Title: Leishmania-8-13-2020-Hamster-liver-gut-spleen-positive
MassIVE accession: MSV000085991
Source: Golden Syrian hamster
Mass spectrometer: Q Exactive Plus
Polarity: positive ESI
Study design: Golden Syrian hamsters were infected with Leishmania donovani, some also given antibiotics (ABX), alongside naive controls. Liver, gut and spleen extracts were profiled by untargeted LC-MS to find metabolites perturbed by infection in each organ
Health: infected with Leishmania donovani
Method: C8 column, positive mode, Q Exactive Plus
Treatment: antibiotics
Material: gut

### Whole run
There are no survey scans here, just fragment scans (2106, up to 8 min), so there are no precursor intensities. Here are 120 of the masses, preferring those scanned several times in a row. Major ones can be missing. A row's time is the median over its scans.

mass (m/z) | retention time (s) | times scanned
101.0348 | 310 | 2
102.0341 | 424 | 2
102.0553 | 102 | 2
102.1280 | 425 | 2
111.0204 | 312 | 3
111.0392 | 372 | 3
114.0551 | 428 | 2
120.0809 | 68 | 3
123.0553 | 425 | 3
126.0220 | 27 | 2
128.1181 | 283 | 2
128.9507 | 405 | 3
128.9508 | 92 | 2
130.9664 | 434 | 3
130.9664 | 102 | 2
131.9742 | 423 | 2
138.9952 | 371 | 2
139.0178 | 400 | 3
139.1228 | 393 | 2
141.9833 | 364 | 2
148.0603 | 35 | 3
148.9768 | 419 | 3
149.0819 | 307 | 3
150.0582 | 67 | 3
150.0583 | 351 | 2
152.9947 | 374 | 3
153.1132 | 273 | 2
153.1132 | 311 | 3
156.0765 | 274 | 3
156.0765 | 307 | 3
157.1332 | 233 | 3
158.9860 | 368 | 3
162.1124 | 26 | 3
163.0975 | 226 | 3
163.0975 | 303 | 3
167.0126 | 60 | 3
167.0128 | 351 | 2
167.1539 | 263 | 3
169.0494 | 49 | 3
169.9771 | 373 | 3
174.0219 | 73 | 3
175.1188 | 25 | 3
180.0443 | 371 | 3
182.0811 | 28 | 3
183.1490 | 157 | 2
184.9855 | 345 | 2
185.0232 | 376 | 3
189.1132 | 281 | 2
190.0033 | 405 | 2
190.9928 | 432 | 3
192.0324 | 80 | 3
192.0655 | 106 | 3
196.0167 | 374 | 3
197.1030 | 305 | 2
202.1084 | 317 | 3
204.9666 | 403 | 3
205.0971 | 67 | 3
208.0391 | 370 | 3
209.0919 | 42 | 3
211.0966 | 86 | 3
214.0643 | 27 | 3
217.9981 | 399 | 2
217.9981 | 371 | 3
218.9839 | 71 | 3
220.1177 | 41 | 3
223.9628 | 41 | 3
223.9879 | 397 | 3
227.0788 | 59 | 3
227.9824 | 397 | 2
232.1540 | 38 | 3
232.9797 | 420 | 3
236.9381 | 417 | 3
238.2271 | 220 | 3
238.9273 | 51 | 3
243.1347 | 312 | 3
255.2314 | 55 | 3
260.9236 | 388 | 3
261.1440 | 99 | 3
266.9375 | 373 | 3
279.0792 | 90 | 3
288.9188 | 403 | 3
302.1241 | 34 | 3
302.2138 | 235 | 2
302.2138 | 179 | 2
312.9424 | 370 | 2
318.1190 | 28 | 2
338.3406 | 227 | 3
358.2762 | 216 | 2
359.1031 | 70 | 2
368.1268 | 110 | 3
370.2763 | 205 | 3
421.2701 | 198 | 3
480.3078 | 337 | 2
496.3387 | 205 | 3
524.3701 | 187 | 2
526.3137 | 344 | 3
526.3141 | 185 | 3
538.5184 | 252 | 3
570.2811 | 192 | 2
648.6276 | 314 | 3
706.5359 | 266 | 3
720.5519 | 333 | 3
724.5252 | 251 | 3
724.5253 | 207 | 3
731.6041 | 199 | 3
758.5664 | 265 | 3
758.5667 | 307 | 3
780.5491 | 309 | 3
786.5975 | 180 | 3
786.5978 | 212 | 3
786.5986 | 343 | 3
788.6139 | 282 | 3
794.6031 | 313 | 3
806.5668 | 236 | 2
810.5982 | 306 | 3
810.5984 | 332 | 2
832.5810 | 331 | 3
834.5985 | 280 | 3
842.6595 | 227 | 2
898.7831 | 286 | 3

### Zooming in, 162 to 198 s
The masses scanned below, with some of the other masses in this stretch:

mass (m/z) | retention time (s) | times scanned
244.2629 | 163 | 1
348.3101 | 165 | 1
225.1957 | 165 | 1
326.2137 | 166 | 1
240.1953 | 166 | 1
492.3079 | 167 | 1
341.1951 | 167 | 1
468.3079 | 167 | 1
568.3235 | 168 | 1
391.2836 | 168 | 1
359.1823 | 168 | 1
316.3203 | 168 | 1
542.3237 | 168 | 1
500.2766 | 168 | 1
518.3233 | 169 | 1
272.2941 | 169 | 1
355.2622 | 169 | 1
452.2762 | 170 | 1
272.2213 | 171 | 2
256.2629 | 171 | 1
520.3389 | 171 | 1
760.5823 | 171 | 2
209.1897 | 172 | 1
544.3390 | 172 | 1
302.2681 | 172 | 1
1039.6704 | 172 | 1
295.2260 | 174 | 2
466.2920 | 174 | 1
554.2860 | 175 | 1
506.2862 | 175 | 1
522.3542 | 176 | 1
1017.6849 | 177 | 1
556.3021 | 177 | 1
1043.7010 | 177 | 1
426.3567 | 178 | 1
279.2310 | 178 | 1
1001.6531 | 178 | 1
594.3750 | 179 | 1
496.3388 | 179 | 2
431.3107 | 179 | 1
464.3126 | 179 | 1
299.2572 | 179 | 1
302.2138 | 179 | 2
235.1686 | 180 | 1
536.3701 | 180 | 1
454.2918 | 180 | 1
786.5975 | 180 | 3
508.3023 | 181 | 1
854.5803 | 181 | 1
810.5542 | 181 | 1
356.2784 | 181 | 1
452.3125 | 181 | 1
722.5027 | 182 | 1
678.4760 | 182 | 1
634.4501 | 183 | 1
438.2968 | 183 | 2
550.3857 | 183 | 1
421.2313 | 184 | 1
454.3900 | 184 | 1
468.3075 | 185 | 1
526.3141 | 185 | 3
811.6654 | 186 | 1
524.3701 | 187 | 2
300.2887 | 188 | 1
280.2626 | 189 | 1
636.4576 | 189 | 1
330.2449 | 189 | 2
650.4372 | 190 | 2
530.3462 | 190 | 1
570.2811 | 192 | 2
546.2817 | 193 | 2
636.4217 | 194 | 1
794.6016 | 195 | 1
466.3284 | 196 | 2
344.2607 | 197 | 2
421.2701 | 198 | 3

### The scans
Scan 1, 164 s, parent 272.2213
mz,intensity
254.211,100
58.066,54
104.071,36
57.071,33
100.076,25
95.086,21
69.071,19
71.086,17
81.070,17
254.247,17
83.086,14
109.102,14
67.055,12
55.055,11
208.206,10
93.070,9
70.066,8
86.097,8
Ion C15H30NO3+, likely [M+H]+ of C15H29NO3; structure open.
Peaks:
- 55.055 = C4H7+
- 57.071 = C4H9+
- 58.066 = C3H8N+
- 67.055 = C5H7+
- 69.071 = C5H9+
- 70.066 = C4H8N+
- 71.086 = C5H11+
- 81.070 = C6H9+
- 83.086 = C6H11+
- 86.097 = C5H12N+
- 93.070 = C7H9+
- 95.086 = C7H11+
- 100.076 = C5H10NO+
- 104.071 = C4H10NO2+
- 109.102 = C8H13+
- 208.206 = C14H26N+ (CH2O2 + H2O lost)
- 254.211 = C15H28NO2+ (H2O lost)
Ranked candidates for C15H29NO3 [M+H]+:
- 15-amino-15-oxopentadecanoic acid, NC(=O)CCCCCCCCCCCCCC(=O)O (in silico): 11%
- N-Dodecanoyl-N-methylglycine, CCCCCCCCCCCC(=O)N(C)CC(=O)O: 6%
- something else: 83%

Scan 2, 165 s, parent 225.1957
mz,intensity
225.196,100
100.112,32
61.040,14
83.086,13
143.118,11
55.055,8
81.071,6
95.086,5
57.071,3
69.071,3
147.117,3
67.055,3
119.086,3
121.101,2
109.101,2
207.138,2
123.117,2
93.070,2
Dicyclohexylurea, O=C(NC1CCCCC1)NC1CCCCC1; C13H24N2O, [M+H]+. No standard was run.
Peaks:
- 55.055 = C4H7+
- 57.071 = C4H9+
- 67.055 = C5H7+
- 69.071 = C5H9+
- 81.071 = C6H9+
- 83.086 = C6H11+ (piece *C1CCCCC1)
- 93.070 = C7H9+
- 95.086 = C7H11+
- 100.112 = C6H14N+ (piece *NC1CCCCC1)
- 109.101 = C8H13+
- 119.086 = C9H11+
- 121.101 = C9H13+
- 123.117 = C9H15+
- 143.118 = C7H15N2O+ (piece *NC(=O)NC1CCCCC1)
- 147.117 = C11H15+
- 225.196 = precursor
Ranked candidates for C13H24N2O [M+H]+:
- Dicyclohexylurea, O=C(NC1CCCCC1)NC1CCCCC1: 94%
- something else: 6%

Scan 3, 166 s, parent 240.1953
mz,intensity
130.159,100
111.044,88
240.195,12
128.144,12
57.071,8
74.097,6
The ion is C14H26NO2+.
Peaks:
- 57.071 = C4H9+
- 74.097 = C4H12N+
- 111.044 = C6H7O2+
- 128.144 = C8H18N+
- 130.159 = C8H20N+
- 240.195 = precursor

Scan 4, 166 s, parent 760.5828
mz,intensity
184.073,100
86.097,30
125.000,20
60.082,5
Lipid: PC 34:1 (C42H82NO8P, [M+H]+).
Peaks:
- 60.082 = C3H10N+
- 86.097 = C5H12N+
- 125.000 = C2H6O4P+
- 184.073 = C5H15NO4P+

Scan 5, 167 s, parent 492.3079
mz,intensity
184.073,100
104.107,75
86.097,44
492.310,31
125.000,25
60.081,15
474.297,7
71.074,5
[M+H]+ of LPC 16:2, C24H46NO7P (rule-based lipid annotation).
Peaks:
- 60.081 = C3H10N+
- 86.097 = C5H12N+
- 104.107 = C5H14NO+
- 125.000 = C2H6O4P+
- 184.073 = C5H15NO4P+
- 474.297 = C24H45NO6P+ (H2O lost)
- 492.310 = precursor

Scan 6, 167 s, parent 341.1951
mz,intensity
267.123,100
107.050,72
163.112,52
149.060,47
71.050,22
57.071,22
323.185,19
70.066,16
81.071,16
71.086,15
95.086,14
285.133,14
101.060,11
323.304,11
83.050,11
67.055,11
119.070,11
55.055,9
Level 4: C18H29O6+.
Peaks:
- 55.055 = C4H7+
- 57.071 = C4H9+
- 67.055 = C5H7+
- 71.050 = C4H7O+
- 71.086 = C5H11+
- 81.071 = C6H9+
- 83.050 = C5H7O+
- 95.086 = C7H11+
- 101.060 = C5H9O2+
- 107.050 = C7H7O+
- 119.070 = C5H11O3+
- 149.060 = C9H9O2+
- 163.112 = C11H15O+
- 267.123 = C14H19O5+ (C4H10O lost)
- 285.133 = C14H21O6+ (C4H8 lost)

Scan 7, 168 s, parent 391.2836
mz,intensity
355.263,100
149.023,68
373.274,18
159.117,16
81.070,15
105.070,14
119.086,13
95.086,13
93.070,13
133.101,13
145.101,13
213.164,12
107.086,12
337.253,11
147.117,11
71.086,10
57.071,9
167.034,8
The ion is C24H39O4+. Class: Steroids and steroid derivatives.
Peaks:
- 57.071 = C4H9+
- 71.086 = C5H11+
- 81.070 = C6H9+
- 93.070 = C7H9+
- 95.086 = C7H11+
- 105.070 = C8H9+
- 107.086 = C8H11+
- 119.086 = C9H11+
- 133.101 = C10H13+
- 145.101 = C11H13+
- 147.117 = C11H15+
- 149.023 = C8H5O3+
- 159.117 = C12H15+
- 167.034 = C8H7O4+
- 213.164 = C16H21+
- 337.253 = C24H33O+ (3 H2O lost)
- 355.263 = C24H35O2+ (2 H2O lost)
- 373.274 = C24H37O3+ (H2O lost)
Ranked candidates for C24H38O4 [M+H]+:
- CC(CCC(=O)O)C1CCC2C3CC(=O)C4CC(O)CCC4(C)C3CCC12C: 11%
- 3beta-Hydroxy-11-oxo-5beta-cholan-24-oic Acid, CC(CCC(=O)O)C1CCC2C3CCC4CC(O)CCC4(C)C3C(=O)CC12C: 6%
- 3beta,7beta-Dihydroxychol-5-en-24-oic Acid, CC(CCC(=O)O)C1CCC2C3C(O)C=C4CC(O)CCC4(C)C3CCC12C: 6%
- 3alpha,12beta-Dihydroxy-5beta-chol-9(11)-en-24-oic Acid, CC(CCC(=O)O)C1CCC2C3CCC4CC(O)CCC4(C)C3=CC(O)C12C: 5%
- CC(CCC(=O)O)C1CCC2C3C4OC4C4CC(O)CCC4(C)C3CCC12C: 3%
- something else: 69%

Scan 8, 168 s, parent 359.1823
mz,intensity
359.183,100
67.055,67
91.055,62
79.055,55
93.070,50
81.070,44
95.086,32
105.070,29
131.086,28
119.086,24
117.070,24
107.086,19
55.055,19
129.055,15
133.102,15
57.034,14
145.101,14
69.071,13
Ion formula probably C19H28NaO5+. Another ion of the same compound would help confirm this.
Peaks:
- 55.055 = C4H7+
- 57.034 = C3H5O+
- 67.055 = C5H7+
- 69.071 = C5H9+
- 79.055 = C6H7+
- 81.070 = C6H9+
- 91.055 = C7H7+
- 93.070 = C7H9+
- 95.086 = C7H11+
- 105.070 = C8H9+
- 107.086 = C8H11+
- 117.070 = C9H9+
- 119.086 = C9H11+
- 129.055 = C6H9O3+
- 131.086 = C10H11+
- 133.102 = C10H13+
- 145.101 = C11H13+
- 359.183 = precursor

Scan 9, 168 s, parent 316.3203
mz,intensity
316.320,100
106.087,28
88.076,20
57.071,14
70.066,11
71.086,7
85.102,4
The ion is C19H42NO2+.
Peaks:
- 57.071 = C4H9+
- 71.086 = C5H11+
- 85.102 = C6H13+
- 316.320 = precursor

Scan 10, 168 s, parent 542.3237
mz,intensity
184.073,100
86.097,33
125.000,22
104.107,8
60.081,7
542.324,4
The ion is C26H50NNaO7P+. Another ion of the same compound would help confirm this.
Peaks:
- 60.081 = C3H10N+
- 86.097 = C5H12N+
- 104.107 = C5H14NO+
- 542.324 = precursor

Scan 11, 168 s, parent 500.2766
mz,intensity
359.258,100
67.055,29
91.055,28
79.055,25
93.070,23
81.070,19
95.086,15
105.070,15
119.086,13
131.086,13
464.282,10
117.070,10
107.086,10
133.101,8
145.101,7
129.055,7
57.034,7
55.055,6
[M+H]+ of LPE 20:5, C25H42NO7P (rule-based lipid annotation).
Peaks:
- 55.055 = C4H7+
- 57.034 = C3H5O+
- 67.055 = C5H7+
- 79.055 = C6H7+
- 81.070 = C6H9+
- 91.055 = C7H7+
- 93.070 = C7H9+
- 95.086 = C7H11+
- 105.070 = C8H9+
- 107.086 = C8H11+
- 117.070 = C9H9+
- 119.086 = C9H11+
- 129.055 = C6H9O3+
- 131.086 = C10H11+
- 133.101 = C10H13+
- 145.101 = C11H13+
- 359.258 = C23H35O3+

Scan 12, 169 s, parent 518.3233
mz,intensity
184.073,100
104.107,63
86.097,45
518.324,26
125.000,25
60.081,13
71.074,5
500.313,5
LPC 18:3, C26H48NO7P, [M+H]+; lysophosphatidylcholine by its class-specific fragments.
Peaks:
- 60.081 = C3H10N+
- 86.097 = C5H12N+
- 104.107 = C5H14NO+
- 125.000 = C2H6O4P+
- 184.073 = C5H15NO4P+
- 500.313 = C26H47NO6P+ (H2O lost)
- 518.324 = precursor

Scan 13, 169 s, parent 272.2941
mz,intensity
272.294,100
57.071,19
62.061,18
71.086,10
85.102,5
Ion C17H38NO+, likely [M+H]+ of C17H37NO; structure open.
Peaks:
- 57.071 = C4H9+
- 62.061 = C2H8NO+
- 71.086 = C5H11+
- 85.102 = C6H13+
- 272.294 = precursor
Ranked candidates for C17H37NO [M+H]+:
- CCCCCCCCCCCCCC(C)NCCO (in silico): 12%
- 2-pentadecoxyethanamine, CCCCCCCCCCCCCCCOCCN: 10%
- something else: 78%

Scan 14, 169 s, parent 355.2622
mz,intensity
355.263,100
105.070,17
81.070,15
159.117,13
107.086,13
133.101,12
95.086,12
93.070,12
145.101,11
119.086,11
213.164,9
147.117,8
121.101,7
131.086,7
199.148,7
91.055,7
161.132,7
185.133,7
The ion is C24H35O2+.
Peaks:
- 81.070 = C6H9+
- 91.055 = C7H7+
- 93.070 = C7H9+
- 95.086 = C7H11+
- 105.070 = C8H9+
- 107.086 = C8H11+
- 119.086 = C9H11+
- 121.101 = C9H13+
- 131.086 = C10H11+
- 133.101 = C10H13+
- 145.101 = C11H13+
- 147.117 = C11H15+
- 159.117 = C12H15+
- 161.132 = C12H17+
- 185.133 = C14H17+
- 199.148 = C15H19+
- 213.164 = C16H21+
- 355.263 = precursor

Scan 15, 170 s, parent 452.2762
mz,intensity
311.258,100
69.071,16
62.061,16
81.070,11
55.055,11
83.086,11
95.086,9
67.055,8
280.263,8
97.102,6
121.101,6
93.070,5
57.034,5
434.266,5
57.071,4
Fragments are those of a lysophosphatidylethanolamine. Mass fits LPE 16:1, C21H42NO7P, as [M+H]+.
Peaks:
- 55.055 = C4H7+
- 57.034 = C3H5O+
- 57.071 = C4H9+
- 62.061 = C2H8NO+
- 67.055 = C5H7+
- 69.071 = C5H9+
- 81.070 = C6H9+
- 83.086 = C6H11+
- 93.070 = C7H9+
- 95.086 = C7H11+
- 97.102 = C7H13+
- 121.101 = C9H13+
- 280.263 = C18H34NO+
- 311.258 = C19H35O3+
- 434.266 = C21H41NO6P+ (H2O lost)

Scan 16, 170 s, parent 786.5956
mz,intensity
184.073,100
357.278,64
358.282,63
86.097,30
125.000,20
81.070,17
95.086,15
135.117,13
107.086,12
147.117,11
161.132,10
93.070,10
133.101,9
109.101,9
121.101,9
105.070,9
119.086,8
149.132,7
[M+H]+ of PC 36:2, C44H84NO8P (rule-based lipid annotation).
Peaks:
- 81.070 = C6H9+
- 86.097 = C5H12N+
- 93.070 = C7H9+
- 95.086 = C7H11+
- 105.070 = C8H9+
- 107.086 = C8H11+
- 109.101 = C8H13+
- 119.086 = C9H11+
- 121.101 = C9H13+
- 125.000 = C2H6O4P+
- 133.101 = C10H13+
- 135.117 = C10H15+
- 147.117 = C11H15+
- 149.132 = C11H17+
- 161.132 = C12H17+
- 184.073 = C5H15NO4P+
- 357.278 = C24H37O2+

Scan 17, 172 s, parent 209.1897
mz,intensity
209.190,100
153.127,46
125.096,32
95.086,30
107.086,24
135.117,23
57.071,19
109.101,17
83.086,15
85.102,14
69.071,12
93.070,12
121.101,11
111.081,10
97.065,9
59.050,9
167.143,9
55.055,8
The ion is C14H25O+.
Peaks:
- 55.055 = C4H7+
- 57.071 = C4H9+
- 59.050 = C3H7O+
- 69.071 = C5H9+
- 83.086 = C6H11+
- 85.102 = C6H13+
- 93.070 = C7H9+
- 95.086 = C7H11+
- 97.065 = C6H9O+
- 107.086 = C8H11+
- 109.101 = C8H13+
- 111.081 = C7H11O+ (C7H14 lost)
- 121.101 = C9H13+ (C5H12O lost)
- 125.096 = C8H13O+ (C6H12 lost)
- 135.117 = C10H15+ (C4H10O lost)
- 153.127 = C10H17O+ (C4H8 lost)
- 167.143 = C11H19O+ (C3H6 lost)
- 209.190 = precursor

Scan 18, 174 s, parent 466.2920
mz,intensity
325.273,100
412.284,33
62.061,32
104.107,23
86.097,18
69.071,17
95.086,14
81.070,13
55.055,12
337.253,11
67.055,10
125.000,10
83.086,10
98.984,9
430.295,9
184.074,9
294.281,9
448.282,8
The ion is C22H45NO7P+.
Peaks:
- 55.055 = C4H7+
- 62.061 = C2H8NO+
- 67.055 = C5H7+
- 69.071 = C5H9+
- 81.070 = C6H9+
- 83.086 = C6H11+
- 86.097 = C5H12N+
- 95.086 = C7H11+
- 98.984 = H4O4P+
- 104.107 = C5H14NO+
- 125.000 = C2H6O4P+
- 184.074 = C5H15NO4P+
- 294.281 = C19H36NO+
- 325.273 = C20H37O3+
- 412.284 = C19H43NO6P+ (C3H2O lost)
- 448.282 = C22H43NO6P+ (H2O lost)

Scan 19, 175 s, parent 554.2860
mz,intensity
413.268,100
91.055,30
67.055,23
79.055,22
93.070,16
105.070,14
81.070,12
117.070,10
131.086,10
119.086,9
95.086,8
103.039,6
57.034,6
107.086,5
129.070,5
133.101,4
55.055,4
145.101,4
Formula C28H44NO8P ([M+H]+), rings plus double bonds: 8. No structure assigned.
Peaks:
- 55.055 = C4H7+
- 57.034 = C3H5O+
- 67.055 = C5H7+
- 79.055 = C6H7+
- 81.070 = C6H9+
- 91.055 = C7H7+
- 93.070 = C7H9+
- 95.086 = C7H11+
- 103.039 = C4H7O3+
- 105.070 = C8H9+
- 107.086 = C8H11+
- 117.070 = C9H9+
- 119.086 = C9H11+
- 129.070 = C10H9+
- 131.086 = C10H11+
- 133.101 = C10H13+
- 145.101 = C11H13+

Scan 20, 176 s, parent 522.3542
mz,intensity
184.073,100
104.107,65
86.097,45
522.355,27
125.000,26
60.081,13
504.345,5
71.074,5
[M+H]+ of LPC 18:1, C26H52NO7P (rule-based lipid annotation).
Peaks:
- 60.081 = C3H10N+
- 86.097 = C5H12N+
- 104.107 = C5H14NO+
- 125.000 = C2H6O4P+
- 184.073 = C5H15NO4P+
- 504.345 = C26H51NO6P+ (H2O lost)
- 522.355 = precursor

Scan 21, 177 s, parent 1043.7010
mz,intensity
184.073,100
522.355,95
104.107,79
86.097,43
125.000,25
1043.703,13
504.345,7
Elutes with scan 20, and together they fit one molecule, C26H52NO7P, as [M+H]+ there and [2M+H]+ here. That would make the ion C52H105N2O14P2+.
Peaks:
- 86.097 = C5H12N+
- 104.107 = C5H14NO+
- 125.000 = C2H6O4P+
- 184.073 = C5H15NO4P+
- 504.345 = C26H51NO6P+
- 1043.703 = precursor

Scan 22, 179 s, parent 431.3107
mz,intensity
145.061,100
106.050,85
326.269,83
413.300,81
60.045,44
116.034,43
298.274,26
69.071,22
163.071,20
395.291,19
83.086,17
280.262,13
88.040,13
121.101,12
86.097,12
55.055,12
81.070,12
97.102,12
Ion C22H43N2O6+, likely [M+H]+ of C22H42N2O6; structure open.
Peaks:
- 55.055 = C4H7+
- 60.045 = C2H6NO+
- 69.071 = C5H9+
- 81.070 = C6H9+
- 83.086 = C6H11+
- 86.097 = C5H12N+
- 88.040 = C3H6NO2+
- 97.102 = C7H13+
- 106.050 = C3H8NO3+
- 116.034 = C4H6NO3+
- 121.101 = C9H13+
- 145.061 = C5H9N2O3+
- 163.071 = C5H11N2O4+
- 298.274 = C18H36NO2+
- 326.269 = C19H36NO3+
- 395.291 = C22H39N2O4+ (2 H2O lost)
- 413.300 = C22H41N2O5+ (H2O lost)

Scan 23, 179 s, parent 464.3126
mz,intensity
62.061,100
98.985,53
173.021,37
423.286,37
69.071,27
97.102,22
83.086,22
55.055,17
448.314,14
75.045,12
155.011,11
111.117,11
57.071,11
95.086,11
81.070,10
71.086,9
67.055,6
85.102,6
The ion is C23H47NO6P+. Class: Glycerophospholipids.
Peaks:
- 55.055 = C4H7+
- 57.071 = C4H9+
- 62.061 = C2H8NO+
- 67.055 = C5H7+
- 69.071 = C5H9+
- 71.086 = C5H11+
- 75.045 = C3H7O2+
- 81.070 = C6H9+
- 83.086 = C6H11+
- 85.102 = C6H13+
- 95.086 = C7H11+
- 97.102 = C7H13+
- 98.985 = H4O4P+
- 111.117 = C8H15+
- 155.011 = C3H8O5P+
- 173.021 = C3H10O6P+
- 423.286 = C21H44O6P+ (C2H3N lost)

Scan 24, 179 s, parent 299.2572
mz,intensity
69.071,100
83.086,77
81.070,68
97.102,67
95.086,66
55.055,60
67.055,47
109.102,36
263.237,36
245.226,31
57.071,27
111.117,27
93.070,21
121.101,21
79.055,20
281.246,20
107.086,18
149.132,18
The ion is C18H35O3+.
Peaks:
- 55.055 = C4H7+
- 57.071 = C4H9+
- 67.055 = C5H7+
- 69.071 = C5H9+
- 79.055 = C6H7+
- 81.070 = C6H9+
- 83.086 = C6H11+
- 93.070 = C7H9+
- 95.086 = C7H11+
- 97.102 = C7H13+
- 107.086 = C8H11+
- 109.102 = C8H13+
- 111.117 = C8H15+
- 121.101 = C9H13+
- 149.132 = C11H17+
- 245.226 = C18H29+ (3 H2O lost)
- 263.237 = C18H31O+ (2 H2O lost)

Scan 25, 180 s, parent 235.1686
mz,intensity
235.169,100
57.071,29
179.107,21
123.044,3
The ion is C15H23O2+.
Peaks:
- 57.071 = C4H9+
- 123.044 = C7H7O2+
- 179.107 = C11H15O2+ (C4H8 lost)
- 235.169 = precursor

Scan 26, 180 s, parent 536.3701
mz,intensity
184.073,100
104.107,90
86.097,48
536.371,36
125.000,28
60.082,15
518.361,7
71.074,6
LPC 19:1, C27H54NO7P, [M+H]+; lysophosphatidylcholine by its class-specific fragments.
Peaks:
- 60.082 = C3H10N+
- 86.097 = C5H12N+
- 104.107 = C5H14NO+
- 125.000 = C2H6O4P+
- 184.073 = C5H15NO4P+
- 518.361 = C27H53NO6P+ (H2O lost)
- 536.371 = precursor

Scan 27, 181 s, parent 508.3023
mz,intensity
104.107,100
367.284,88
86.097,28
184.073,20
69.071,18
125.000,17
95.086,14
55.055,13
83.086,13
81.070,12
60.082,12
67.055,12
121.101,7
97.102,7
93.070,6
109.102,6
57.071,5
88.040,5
The ion is C24H47NO8P+.
Peaks:
- 55.055 = C4H7+
- 57.071 = C4H9+
- 60.082 = C3H10N+
- 67.055 = C5H7+
- 69.071 = C5H9+
- 81.070 = C6H9+
- 83.086 = C6H11+
- 86.097 = C5H12N+
- 88.040 = C3H6NO2+
- 93.070 = C7H9+
- 95.086 = C7H11+
- 97.102 = C7H13+
- 104.107 = C5H14NO+
- 109.102 = C8H13+
- 121.101 = C9H13+
- 125.000 = C2H6O4P+
- 184.073 = C5H15NO4P+
- 367.284 = C22H39O4+

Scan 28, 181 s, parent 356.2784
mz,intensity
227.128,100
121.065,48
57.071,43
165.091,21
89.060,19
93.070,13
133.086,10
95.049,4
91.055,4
The ion is C20H38NO4+.
Peaks:
- 57.071 = C4H9+
- 91.055 = C7H7+
- 93.070 = C7H9+
- 95.049 = C6H7O+
- 121.065 = C8H9O+
- 165.091 = C10H13O2+
- 227.128 = C12H19O4+

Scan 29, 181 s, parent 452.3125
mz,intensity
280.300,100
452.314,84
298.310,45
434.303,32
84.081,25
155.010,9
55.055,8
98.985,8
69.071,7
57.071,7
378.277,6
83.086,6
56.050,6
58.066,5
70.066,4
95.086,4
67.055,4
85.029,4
Lipid LPE O-17:1 (C22H46NO6P, [M+H]+); chains and positions are not fixed.
Peaks:
- 55.055 = C4H7+
- 56.050 = C3H6N+
- 57.071 = C4H9+
- 58.066 = C3H8N+
- 67.055 = C5H7+
- 69.071 = C5H9+
- 70.066 = C4H8N+
- 83.086 = C6H11+
- 84.081 = C5H10N+
- 85.029 = C4H5O2+
- 95.086 = C7H11+
- 98.985 = H4O4P+
- 155.010 = C3H8O5P+
- 280.300 = C19H38N+
- 298.310 = C19H40NO+
- 378.277 = C19H41NO4P+ (C3H6O2 lost)
- 434.303 = C22H45NO5P+ (H2O lost)
- 452.314 = precursor

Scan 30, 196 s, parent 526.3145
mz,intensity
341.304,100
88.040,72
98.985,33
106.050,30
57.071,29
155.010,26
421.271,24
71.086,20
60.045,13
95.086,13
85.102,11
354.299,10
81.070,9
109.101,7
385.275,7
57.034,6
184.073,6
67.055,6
Lipid LPS 18:0 (C24H48NO9P, [M+H]+); chains and positions are not fixed.
Peaks:
- 57.034 = C3H5O+
- 57.071 = C4H9+
- 60.045 = C2H6NO+
- 67.055 = C5H7+
- 71.086 = C5H11+
- 81.070 = C6H9+
- 85.102 = C6H13+
- 88.040 = C3H6NO2+
- 95.086 = C7H11+
- 98.985 = H4O4P+
- 106.050 = C3H8NO3+
- 109.101 = C8H13+
- 155.010 = C3H8O5P+
- 184.073 = C5H15NO4P+
- 341.304 = C21H41O3+
- 421.271 = C21H42O6P+

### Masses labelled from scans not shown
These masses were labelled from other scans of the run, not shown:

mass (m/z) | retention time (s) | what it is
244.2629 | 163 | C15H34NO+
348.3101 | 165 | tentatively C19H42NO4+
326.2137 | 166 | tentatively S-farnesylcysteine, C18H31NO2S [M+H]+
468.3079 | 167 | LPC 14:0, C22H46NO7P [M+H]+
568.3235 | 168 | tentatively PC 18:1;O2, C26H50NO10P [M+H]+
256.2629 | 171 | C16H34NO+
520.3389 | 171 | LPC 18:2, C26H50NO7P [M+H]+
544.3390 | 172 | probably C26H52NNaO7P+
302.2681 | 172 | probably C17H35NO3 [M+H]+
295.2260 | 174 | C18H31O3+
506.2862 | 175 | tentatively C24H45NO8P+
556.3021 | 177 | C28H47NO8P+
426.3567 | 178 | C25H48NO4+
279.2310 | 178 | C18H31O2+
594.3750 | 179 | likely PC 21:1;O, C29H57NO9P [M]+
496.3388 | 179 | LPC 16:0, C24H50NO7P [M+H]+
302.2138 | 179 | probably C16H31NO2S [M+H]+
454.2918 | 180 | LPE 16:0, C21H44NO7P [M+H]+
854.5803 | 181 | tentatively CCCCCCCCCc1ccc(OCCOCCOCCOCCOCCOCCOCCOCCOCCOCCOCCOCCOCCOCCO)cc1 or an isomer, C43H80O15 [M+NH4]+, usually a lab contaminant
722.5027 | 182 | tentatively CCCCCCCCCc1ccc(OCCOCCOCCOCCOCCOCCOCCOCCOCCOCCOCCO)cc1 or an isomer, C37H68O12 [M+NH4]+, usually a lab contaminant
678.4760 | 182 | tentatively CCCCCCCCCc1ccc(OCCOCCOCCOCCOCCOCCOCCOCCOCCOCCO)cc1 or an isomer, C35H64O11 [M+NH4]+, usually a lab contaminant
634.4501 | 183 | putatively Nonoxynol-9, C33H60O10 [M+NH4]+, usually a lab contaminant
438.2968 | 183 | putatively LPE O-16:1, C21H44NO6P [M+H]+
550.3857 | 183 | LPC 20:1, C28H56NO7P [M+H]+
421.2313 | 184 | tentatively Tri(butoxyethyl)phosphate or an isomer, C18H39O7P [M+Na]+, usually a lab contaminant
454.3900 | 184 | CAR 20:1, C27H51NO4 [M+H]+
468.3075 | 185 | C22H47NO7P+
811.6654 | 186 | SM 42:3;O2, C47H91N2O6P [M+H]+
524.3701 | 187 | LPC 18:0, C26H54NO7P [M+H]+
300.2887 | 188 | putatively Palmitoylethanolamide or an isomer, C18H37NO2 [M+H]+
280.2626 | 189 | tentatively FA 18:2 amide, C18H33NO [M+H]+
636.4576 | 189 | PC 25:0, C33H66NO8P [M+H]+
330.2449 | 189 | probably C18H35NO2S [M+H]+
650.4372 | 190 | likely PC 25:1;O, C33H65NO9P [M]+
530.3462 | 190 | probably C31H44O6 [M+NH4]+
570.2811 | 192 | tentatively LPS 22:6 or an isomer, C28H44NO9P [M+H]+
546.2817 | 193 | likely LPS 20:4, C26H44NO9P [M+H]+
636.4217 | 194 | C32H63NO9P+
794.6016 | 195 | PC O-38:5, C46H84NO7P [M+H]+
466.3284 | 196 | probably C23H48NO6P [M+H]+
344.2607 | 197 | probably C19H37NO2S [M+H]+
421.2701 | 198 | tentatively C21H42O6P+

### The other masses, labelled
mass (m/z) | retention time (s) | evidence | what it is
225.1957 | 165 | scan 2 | Dicyclohexylurea, C13H24N2O [M+H]+, usually a lab contaminant
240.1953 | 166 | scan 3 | C14H26NO2+
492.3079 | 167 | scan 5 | LPC 16:2, C24H46NO7P [M+H]+
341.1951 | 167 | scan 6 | C18H29O6+
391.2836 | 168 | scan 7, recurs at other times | C24H39O4+ (perhaps background, or a peak's tail)
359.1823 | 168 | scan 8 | tentatively C19H28NaO5+
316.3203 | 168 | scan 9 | C19H42NO2+
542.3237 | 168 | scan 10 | probably C26H50NNaO7P+
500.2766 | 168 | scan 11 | LPE 20:5, C25H42NO7P [M+H]+
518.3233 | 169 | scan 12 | LPC 18:3, C26H48NO7P [M+H]+
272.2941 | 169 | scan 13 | probably C17H37NO [M+H]+
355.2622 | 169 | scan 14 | C24H35O2+
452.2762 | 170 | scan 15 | LPE 16:1, C21H42NO7P [M+H]+
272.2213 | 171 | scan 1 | probably C15H29NO3 [M+H]+
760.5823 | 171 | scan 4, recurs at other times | PC 34:1, C42H82NO8P [M+H]+ (perhaps background, or a peak's tail)
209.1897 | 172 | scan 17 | C14H25O+
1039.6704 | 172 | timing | probably [2M+H]+ of the molecule that gives 520.3389 (LPC 18:2)
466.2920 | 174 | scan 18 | C22H45NO7P+
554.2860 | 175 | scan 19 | probably C28H44NO8P [M+H]+
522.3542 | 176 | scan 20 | LPC 18:1, C26H52NO7P [M+H]+
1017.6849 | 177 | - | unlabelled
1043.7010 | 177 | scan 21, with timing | probably [2M+H]+ of the molecule that gives 522.3542 (LPC 18:1)
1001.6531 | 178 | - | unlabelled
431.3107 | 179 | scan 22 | probably C22H42N2O6 [M+H]+
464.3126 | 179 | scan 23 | C23H47NO6P+
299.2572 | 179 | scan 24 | C18H35O3+
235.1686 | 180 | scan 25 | C15H23O2+
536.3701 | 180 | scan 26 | LPC 19:1, C27H54NO7P [M+H]+
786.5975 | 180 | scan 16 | PC 36:2, C44H84NO8P [M+H]+
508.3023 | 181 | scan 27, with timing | probably [M+H-H2O]+ of the molecule that gives 526.3141 (LPS 18:0)
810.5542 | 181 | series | probably a PEG-type polymer or detergent, one of a series with steps of C2H4O
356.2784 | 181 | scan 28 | C20H38NO4+
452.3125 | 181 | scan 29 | LPE O-17:1, C22H46NO6P [M+H]+
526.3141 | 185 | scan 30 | LPS 18:0, C24H48NO9P [M+H]+

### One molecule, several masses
- At 171 s, 2 masses probably come from one molecule, LPC 18:2 (C26H50NO7P): 520.3389 [M+H]+ and 1039.6704 [2M+H]+.
- At 176 s, 2 masses probably come from one molecule, LPC 18:1 (C26H52NO7P): 522.3542 [M+H]+ and 1043.7010 [2M+H]+.
- At 185 s, 2 masses probably come from one molecule, LPS 18:0 (C24H48NO9P): 526.3141 [M+H]+ and 508.3023 [M+H-H2O]+.